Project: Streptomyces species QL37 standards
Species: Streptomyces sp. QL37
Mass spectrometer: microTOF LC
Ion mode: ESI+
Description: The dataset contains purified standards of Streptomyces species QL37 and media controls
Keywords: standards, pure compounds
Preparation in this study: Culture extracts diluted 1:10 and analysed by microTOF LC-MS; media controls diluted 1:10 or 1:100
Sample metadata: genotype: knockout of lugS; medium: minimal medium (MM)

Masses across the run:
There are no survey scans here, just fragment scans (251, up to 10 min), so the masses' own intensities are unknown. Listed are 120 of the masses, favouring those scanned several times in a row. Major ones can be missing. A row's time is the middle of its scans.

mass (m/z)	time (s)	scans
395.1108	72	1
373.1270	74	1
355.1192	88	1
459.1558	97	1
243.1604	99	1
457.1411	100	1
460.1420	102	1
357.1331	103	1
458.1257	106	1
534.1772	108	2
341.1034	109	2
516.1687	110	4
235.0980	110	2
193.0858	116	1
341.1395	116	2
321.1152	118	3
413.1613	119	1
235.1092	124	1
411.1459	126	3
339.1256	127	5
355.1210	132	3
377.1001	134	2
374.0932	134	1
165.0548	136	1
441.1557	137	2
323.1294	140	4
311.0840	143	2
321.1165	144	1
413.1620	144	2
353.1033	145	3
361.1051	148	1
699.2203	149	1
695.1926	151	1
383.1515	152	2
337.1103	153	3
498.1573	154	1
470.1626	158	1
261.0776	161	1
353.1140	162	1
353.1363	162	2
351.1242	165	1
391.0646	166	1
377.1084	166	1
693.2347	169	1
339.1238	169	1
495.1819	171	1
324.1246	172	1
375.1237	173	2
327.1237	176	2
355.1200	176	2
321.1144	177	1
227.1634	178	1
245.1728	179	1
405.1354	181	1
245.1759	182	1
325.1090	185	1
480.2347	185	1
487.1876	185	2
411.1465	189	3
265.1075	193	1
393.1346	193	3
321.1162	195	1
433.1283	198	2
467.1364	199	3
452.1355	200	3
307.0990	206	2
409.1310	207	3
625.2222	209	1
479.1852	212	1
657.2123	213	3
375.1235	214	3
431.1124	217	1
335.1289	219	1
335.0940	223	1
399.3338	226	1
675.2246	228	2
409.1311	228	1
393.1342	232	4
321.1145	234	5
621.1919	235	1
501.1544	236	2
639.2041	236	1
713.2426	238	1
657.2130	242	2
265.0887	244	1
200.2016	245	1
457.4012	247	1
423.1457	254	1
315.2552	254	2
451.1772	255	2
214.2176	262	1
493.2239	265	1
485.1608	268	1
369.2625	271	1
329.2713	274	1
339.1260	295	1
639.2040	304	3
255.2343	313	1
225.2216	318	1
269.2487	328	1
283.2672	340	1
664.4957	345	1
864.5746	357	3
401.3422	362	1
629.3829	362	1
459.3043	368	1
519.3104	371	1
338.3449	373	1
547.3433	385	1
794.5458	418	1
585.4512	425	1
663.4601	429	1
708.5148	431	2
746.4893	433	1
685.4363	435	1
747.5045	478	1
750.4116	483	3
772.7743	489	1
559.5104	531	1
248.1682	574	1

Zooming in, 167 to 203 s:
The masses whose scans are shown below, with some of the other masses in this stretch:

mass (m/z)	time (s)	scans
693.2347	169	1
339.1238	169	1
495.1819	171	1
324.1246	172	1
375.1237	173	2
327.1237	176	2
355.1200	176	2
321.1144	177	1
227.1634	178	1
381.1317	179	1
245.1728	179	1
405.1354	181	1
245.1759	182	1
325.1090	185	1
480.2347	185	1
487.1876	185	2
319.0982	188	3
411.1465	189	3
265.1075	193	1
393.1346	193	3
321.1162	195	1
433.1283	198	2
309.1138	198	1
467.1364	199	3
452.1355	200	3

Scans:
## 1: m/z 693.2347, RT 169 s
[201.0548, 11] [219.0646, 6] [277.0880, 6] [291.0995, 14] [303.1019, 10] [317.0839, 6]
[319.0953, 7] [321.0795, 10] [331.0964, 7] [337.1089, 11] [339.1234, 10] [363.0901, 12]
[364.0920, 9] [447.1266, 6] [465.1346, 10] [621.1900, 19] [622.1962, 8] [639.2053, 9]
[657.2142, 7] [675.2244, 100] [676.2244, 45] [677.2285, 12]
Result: Precursor loses H2O to 675.2244. Tentative formulas, best first: C40H37O11+ 0.67; C35H37N2O13+ 0.14; C38H38NaO11+ 0.11. If right, neutral C40H36O11, [M+H]+. Assuming C40H37O11+: assigned product ions: 675.2244 C40H35O10+, 657.2142 C40H33O9+, 639.2053 C40H31O8+, 621.1900 C40H29O7+, 339.1234 C20H19O5+, 331.0964 C21H15O4+, 321.0795 C12H17O10+, 319.0953 C20H15O4+, 303.1019 C20H15O3+, 277.0880 C18H13O3+, 219.0646 C12H11O4+, 201.0548 C12H9O3+. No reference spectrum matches.

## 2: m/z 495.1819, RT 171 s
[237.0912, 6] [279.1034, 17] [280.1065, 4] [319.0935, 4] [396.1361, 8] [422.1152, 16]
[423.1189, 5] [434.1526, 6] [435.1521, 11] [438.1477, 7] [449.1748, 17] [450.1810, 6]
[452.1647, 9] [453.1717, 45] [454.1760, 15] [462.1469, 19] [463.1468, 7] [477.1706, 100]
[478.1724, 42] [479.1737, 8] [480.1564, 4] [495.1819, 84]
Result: Precursor loses H2O to 477.1706, C2H2O to 453.1717, CH2O2 to 449.1748. Tentative formulas, best first: C23H31N2O8S+ 0.23. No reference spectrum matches.

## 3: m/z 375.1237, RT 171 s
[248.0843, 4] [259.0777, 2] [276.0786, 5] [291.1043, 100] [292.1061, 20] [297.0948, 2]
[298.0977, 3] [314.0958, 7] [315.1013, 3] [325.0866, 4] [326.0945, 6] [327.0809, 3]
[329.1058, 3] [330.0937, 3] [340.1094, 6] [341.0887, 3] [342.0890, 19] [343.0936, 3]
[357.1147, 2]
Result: Tentative composition C21H20NaO5+. Another ion of the same compound would help confirm this.

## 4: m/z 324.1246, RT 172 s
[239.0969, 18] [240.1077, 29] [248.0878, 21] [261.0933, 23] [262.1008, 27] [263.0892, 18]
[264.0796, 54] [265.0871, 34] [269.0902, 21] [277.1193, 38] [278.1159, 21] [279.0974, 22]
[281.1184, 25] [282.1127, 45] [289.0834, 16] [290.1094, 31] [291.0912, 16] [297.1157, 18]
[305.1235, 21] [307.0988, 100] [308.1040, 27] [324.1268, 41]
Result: Tentative composition C19H18NO4+.
Annotated peaks:
  261.0933 C18H13O2+ (CH5NO2 lost)
  265.0871 C17H13O3+ (C2H5NO lost)
  278.1159 C18H16NO2+ (CH2O2 lost)
  281.1184 C18H17O3+ (HNCO lost)
  282.1127 C17H16NO3+ (C2H2O lost)
  289.0834 C19H13O3+ (H2O + NH3 lost)
  307.0988 C19H15O4+ (NH3 lost)
  324.1268 C19H18NO4+ precursor

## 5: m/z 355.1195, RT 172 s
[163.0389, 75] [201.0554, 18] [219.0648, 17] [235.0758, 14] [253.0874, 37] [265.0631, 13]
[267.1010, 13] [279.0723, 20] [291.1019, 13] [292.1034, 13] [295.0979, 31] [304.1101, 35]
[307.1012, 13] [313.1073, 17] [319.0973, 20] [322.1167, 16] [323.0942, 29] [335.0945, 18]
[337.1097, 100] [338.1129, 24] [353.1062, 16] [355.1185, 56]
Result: Composition C20H19O6+; not identified further.
Annotated peaks:
  163.0389 C9H7O3+
  201.0554 C12H9O3+
  219.0648 C12H11O4+
  235.0758 C16H11O2+
  253.0874 C16H13O3+
  267.1010 C17H15O3+ (C3H4O3 lost)
  295.0979 C18H15O4+ (C2H4O2 lost)
  313.1073 C18H17O5+ (C2H2O lost)
  319.0973 C20H15O4+ (2 H2O lost)
  323.0942 C19H15O5+ (CH4O lost)
  337.1097 C20H17O5+ (H2O lost)
  355.1185 C20H19O6+ precursor

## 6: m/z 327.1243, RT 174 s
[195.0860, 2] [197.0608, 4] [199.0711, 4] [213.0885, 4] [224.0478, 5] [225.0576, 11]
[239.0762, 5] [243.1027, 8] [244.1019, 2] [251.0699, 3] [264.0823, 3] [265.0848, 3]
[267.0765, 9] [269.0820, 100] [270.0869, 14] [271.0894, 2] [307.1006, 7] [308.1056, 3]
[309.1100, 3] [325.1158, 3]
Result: Tentative composition C19H19O5+.
Annotated peaks:
  243.1027 C15H15O3+ (C4H4O2 lost)
  269.0820 C16H13O4+ (C3H6O lost)

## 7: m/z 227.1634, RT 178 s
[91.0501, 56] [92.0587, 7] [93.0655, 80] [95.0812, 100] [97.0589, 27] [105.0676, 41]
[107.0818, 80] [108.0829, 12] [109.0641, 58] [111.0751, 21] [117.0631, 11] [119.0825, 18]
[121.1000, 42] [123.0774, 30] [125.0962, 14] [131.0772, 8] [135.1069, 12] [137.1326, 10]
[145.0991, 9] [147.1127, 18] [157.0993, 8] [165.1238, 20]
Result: Ion C13H23O3+, likely [M+H]+ of C13H22O3; structure open. Much of the strong signal is not assigned to this ion.

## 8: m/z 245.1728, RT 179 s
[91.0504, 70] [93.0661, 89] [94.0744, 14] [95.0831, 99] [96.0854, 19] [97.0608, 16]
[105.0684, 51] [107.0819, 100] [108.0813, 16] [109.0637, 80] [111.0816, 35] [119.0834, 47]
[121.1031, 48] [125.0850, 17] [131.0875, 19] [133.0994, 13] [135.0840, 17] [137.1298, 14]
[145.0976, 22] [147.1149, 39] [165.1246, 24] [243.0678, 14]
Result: Composition C13H25O4+; not identified further. Another ion of the same compound would help confirm this. Much of the strong signal is not assigned to this ion.

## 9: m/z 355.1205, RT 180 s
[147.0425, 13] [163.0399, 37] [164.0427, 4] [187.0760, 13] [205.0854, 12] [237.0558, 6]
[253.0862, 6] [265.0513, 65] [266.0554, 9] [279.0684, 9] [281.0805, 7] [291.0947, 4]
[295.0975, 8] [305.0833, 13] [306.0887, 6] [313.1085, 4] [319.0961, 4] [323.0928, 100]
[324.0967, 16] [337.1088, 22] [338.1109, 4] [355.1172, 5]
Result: Composition C20H19O6+; not identified further.
Annotated peaks:
  147.0425 C9H7O2+
  163.0399 C9H7O3+
  187.0760 C12H11O2+
  205.0854 C12H13O3+
  237.0558 C15H9O3+
  253.0862 C16H13O3+
  265.0513 C16H9O4+ (C4H10O2 lost)
  279.0684 C17H11O4+ (C3H8O2 lost)
  281.0805 C17H13O4+ (C3H6O2 lost)
  295.0975 C18H15O4+ (C2H4O2 lost)
  305.0833 C19H13O4+
  313.1085 C18H17O5+ (C2H2O lost)
  323.0928 C19H15O5+ (CH4O lost)
  337.1088 C20H17O5+ (H2O lost)
  355.1172 C20H19O6+ precursor

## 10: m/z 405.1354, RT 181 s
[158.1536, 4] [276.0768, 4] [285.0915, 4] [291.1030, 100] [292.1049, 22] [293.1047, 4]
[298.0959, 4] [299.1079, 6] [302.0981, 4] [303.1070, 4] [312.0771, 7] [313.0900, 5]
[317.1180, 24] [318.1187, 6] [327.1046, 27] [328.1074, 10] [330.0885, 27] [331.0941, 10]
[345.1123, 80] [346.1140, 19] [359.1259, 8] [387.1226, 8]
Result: Precursor loses C2H4O2 to 345.1123. Tentative formulas, best first: C25H17N4O2+ 0.25. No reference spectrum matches.

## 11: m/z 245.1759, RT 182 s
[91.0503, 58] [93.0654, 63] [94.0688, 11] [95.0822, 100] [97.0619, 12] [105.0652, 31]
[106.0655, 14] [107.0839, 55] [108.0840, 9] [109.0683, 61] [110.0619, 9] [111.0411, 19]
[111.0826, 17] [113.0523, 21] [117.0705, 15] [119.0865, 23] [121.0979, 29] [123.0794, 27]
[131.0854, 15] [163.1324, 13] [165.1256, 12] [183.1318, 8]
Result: Composition C13H25O4+; not identified further. Another ion of the same compound would help confirm this. Much of the strong signal is not assigned to this ion.

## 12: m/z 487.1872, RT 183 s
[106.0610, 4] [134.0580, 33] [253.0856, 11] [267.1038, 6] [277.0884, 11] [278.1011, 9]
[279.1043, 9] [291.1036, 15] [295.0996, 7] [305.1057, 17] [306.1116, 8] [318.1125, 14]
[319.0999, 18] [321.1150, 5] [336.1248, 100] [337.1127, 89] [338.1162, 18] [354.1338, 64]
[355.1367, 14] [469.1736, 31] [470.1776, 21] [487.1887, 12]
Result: Precursor loses H2O to 469.1736. Tentative formulas, best first: C26H28N2NaO6+ 0.29. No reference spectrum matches.

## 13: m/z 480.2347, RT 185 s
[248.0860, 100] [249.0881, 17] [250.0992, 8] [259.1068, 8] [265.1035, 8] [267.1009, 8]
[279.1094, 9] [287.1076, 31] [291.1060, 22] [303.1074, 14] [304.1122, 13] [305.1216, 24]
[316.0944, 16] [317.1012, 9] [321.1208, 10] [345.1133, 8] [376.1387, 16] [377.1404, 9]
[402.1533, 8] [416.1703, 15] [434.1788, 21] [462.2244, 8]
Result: Tentative formulas, best first: C27H34N3O3S+ 0.22; C23H34N3O8+ 0.11. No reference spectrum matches.

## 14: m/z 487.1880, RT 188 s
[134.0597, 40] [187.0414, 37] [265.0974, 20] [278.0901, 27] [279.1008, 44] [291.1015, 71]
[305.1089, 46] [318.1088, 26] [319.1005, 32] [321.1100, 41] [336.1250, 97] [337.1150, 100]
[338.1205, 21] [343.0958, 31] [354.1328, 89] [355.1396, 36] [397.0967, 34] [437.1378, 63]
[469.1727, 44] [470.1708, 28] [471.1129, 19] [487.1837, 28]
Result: Precursor loses H2O to 469.1727, C5H8O4 to 355.1396. No formula scored well. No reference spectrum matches.

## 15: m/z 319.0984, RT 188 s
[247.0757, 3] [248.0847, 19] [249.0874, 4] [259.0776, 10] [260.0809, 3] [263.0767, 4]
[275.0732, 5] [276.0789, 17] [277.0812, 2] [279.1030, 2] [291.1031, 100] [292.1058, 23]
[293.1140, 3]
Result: Composition C20H15O4+; not identified further.
Annotated peaks:
  259.0776 C18H11O2+ (C2H4O2 lost)
  275.0732 C18H11O3+ (C2H4O lost)

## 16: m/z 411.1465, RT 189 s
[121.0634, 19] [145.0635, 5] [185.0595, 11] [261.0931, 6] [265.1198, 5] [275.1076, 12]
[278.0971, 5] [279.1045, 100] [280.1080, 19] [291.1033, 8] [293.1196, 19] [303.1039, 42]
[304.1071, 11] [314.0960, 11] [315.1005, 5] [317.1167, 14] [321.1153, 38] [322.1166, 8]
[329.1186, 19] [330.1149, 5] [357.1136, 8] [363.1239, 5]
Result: Precursor loses C5H8O4 to 279.1045. Tentative formulas, best first: C23H23O7+ 0.66. If right, neutral C23H22O7, [M+H]+. Assuming C23H23O7+: assigned product ions: 363.1239 C22H19O5+, 357.1136 C23H17O4+, 329.1186 C22H17O3+, 321.1153 C20H17O4+, 317.1167 C21H17O3+, 303.1039 C20H15O3+, 293.1196 C19H17O3+, 279.1045 C18H15O3+, 275.1076 C19H15O2+, 265.1198 C18H17O2+, 261.0931 C18H13O2+, 185.0595 C12H9O2+, 145.0635 C10H9O+, 121.0634 C8H9O+. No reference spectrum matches.

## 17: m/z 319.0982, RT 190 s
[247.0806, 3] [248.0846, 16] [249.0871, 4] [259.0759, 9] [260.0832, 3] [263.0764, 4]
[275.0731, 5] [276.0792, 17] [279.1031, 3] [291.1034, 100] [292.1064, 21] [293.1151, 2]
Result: Composition C20H15O4+; not identified further.
Annotated peaks:
  259.0759 C18H11O2+ (C2H4O2 lost)
  275.0731 C18H11O3+ (C2H4O lost)

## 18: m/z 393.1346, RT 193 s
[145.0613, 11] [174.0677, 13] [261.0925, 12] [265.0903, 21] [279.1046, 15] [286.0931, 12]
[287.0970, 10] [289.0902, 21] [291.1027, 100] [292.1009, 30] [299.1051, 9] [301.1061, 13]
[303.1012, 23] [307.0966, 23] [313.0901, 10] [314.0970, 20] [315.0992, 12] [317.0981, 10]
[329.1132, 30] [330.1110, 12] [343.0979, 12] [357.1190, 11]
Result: Precursor loses CH2O2 + H2O to 329.1132, C5H8O4 to 261.0925. No formula scored well. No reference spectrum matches.

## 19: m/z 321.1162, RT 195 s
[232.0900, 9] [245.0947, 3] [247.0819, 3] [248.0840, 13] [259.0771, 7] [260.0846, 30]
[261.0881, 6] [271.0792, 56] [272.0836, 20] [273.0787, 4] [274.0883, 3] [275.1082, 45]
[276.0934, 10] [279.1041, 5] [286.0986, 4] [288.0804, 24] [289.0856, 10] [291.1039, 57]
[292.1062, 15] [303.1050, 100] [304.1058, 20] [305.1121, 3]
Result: Ion C20H17O4+, likely [M+H]+ of C20H16O4; structure open.
Annotated peaks:
  259.0771 C18H11O2+ (C2H6O2 lost)
  275.1082 C19H15O2+ (CH2O2 lost)
  279.1041 C18H15O3+ (C2H2O lost)
  303.1050 C20H15O3+ (H2O lost)

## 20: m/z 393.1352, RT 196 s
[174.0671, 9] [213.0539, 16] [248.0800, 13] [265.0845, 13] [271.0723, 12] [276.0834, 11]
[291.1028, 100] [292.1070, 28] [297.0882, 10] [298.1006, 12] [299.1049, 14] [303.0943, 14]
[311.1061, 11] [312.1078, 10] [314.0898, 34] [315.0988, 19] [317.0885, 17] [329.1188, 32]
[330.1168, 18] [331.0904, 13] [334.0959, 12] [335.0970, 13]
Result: Precursor loses CH2O2 + H2O to 329.1188. Tentative formulas, best first: C24H17N4O2+ 0.15. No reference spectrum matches.

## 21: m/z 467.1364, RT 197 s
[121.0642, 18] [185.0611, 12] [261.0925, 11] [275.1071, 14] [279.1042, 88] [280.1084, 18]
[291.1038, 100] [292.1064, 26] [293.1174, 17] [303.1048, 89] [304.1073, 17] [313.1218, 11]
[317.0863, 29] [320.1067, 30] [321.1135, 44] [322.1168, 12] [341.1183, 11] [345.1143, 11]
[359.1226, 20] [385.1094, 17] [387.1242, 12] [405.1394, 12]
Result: Tentative composition C25H23O9+.
Annotated peaks:
  121.0642 C8H9O+
  185.0611 C12H9O2+
  261.0925 C18H13O2+
  275.1071 C19H15O2+
  293.1174 C19H17O3+
  313.1218 C22H17O2+
  317.0863 C13H17O9+
  321.1135 C20H17O4+
  341.1183 C23H17O3+
  385.1094 C24H17O5+
  387.1242 C24H19O5+ (CH4O4 lost)

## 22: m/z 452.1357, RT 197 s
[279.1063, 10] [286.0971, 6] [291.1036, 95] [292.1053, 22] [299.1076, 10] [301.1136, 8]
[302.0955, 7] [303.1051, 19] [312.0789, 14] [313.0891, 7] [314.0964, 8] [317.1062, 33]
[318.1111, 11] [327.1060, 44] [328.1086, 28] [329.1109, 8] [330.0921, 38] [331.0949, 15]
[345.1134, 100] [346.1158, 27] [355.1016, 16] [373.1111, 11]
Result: Tentative formulas, best first: C24H22NO8+ 0.21. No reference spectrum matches.

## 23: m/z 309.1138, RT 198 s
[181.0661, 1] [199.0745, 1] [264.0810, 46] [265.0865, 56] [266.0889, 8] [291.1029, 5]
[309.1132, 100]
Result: Ion C19H17O4+; neutral C19H16O4, RDBE 12; structure open.
Annotated peaks:
  265.0865 C17H13O3+ (C2H4O lost)
  309.1132 C19H17O4+ precursor

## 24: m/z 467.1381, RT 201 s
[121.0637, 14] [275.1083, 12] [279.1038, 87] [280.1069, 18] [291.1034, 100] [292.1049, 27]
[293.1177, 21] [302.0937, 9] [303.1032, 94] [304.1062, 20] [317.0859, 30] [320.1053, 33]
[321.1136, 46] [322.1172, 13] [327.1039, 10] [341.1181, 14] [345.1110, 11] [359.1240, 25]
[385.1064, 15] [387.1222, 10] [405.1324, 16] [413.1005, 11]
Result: Tentative composition C25H23O9+.
Annotated peaks:
  121.0637 C8H9O+
  275.1083 C19H15O2+
  279.1038 C18H15O3+
  293.1177 C19H17O3+
  303.1032 C20H15O3+
  317.0859 C13H17O9+
  321.1136 C20H17O4+
  341.1181 C23H17O3+
  345.1110 C22H17O4+
  359.1240 C23H19O4+
  385.1064 C24H17O5+
  387.1222 C24H19O5+ (CH4O4 lost)
  405.1324 C24H21O6+ (CH2O3 lost)
  413.1005 C25H17O6+ (3 H2O lost)

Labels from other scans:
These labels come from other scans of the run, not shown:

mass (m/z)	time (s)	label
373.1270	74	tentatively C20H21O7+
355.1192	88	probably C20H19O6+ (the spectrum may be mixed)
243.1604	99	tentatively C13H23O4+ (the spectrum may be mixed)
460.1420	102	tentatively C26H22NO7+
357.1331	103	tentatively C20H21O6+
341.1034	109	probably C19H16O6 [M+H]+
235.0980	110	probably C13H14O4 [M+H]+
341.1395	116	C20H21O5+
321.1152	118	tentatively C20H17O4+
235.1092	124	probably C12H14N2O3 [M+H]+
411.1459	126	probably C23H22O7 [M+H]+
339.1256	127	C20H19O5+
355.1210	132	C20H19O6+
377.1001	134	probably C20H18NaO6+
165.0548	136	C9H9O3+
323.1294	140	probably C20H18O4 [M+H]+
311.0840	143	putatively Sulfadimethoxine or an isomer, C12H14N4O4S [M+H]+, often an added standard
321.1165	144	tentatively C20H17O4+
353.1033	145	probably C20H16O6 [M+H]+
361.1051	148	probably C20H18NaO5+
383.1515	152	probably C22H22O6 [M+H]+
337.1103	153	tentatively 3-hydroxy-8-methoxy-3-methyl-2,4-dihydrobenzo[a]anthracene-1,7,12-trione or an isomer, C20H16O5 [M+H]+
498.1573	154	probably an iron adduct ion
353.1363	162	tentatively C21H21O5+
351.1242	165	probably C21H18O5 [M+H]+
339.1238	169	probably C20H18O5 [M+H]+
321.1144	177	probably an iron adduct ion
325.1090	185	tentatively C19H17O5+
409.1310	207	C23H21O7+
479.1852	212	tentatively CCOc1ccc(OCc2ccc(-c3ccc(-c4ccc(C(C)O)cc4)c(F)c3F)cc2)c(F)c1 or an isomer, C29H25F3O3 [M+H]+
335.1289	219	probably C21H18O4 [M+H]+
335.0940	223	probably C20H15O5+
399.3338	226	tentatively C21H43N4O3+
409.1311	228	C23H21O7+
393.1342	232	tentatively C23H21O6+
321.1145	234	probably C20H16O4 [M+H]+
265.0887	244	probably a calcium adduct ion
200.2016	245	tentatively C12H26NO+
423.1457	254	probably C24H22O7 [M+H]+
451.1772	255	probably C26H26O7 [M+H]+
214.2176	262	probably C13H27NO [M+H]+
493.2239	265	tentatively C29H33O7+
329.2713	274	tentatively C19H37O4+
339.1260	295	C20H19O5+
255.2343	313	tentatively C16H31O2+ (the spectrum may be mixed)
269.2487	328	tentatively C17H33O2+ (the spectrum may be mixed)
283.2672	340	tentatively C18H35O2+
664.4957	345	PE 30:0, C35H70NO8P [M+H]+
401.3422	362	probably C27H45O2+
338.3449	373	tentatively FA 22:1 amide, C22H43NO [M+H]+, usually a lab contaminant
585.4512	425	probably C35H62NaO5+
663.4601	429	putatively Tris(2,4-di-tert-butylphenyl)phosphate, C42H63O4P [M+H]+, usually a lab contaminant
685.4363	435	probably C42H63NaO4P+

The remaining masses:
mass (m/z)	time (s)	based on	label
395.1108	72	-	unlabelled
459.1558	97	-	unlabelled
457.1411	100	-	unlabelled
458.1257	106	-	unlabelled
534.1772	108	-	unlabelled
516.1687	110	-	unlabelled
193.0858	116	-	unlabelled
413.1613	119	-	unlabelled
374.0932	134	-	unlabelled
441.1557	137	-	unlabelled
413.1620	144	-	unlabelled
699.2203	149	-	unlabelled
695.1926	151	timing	probably [2M+Na]+ of the molecule that gives 337.1103 (C20H16O5)
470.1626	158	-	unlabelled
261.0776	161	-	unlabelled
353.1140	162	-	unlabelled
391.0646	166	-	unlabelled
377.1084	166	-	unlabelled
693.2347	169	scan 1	unlabelled
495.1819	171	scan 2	unlabelled
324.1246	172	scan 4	tentatively C19H18NO4+
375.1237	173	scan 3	tentatively C21H20NaO5+
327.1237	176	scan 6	tentatively C19H19O5+
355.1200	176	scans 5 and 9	C20H19O6+
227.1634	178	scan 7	probably C13H22O3 [M+H]+ (the spectrum may be mixed)
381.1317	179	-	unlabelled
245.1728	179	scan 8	probably C13H25O4+ (the spectrum may be mixed)
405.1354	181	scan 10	unlabelled
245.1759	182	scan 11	probably C13H25O4+ (the spectrum may be mixed)
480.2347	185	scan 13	unlabelled
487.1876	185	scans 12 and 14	unlabelled
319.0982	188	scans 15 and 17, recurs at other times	C20H15O4+ (perhaps background, or a peak's tail)
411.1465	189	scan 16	unlabelled
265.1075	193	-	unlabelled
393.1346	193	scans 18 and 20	unlabelled
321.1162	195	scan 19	probably C20H16O4 [M+H]+
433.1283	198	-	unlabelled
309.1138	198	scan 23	C19H17O4+
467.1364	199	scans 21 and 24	tentatively C25H23O9+
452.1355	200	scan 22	unlabelled
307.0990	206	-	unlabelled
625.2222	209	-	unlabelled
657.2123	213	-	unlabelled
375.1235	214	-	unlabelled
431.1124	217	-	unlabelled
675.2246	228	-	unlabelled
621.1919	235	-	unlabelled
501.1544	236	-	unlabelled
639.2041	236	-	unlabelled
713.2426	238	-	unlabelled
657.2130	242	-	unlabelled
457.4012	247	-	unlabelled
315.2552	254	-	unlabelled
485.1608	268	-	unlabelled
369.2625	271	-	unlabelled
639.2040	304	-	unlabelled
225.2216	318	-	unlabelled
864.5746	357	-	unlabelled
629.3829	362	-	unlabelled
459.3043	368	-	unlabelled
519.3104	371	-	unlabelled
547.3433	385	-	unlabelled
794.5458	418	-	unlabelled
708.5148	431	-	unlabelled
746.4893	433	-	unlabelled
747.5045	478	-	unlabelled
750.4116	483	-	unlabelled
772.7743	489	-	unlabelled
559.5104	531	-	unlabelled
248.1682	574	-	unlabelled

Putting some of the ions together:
- At 153 s, 2 masses probably come from one molecule, tentatively 3-hydroxy-8-methoxy-3-methyl-2,4-dihydrobenzo[a]anthracene-1,7,12-trione or an isomer (C20H16O5): 337.1103 [M+H]+ and 695.1926 [2M+Na]+.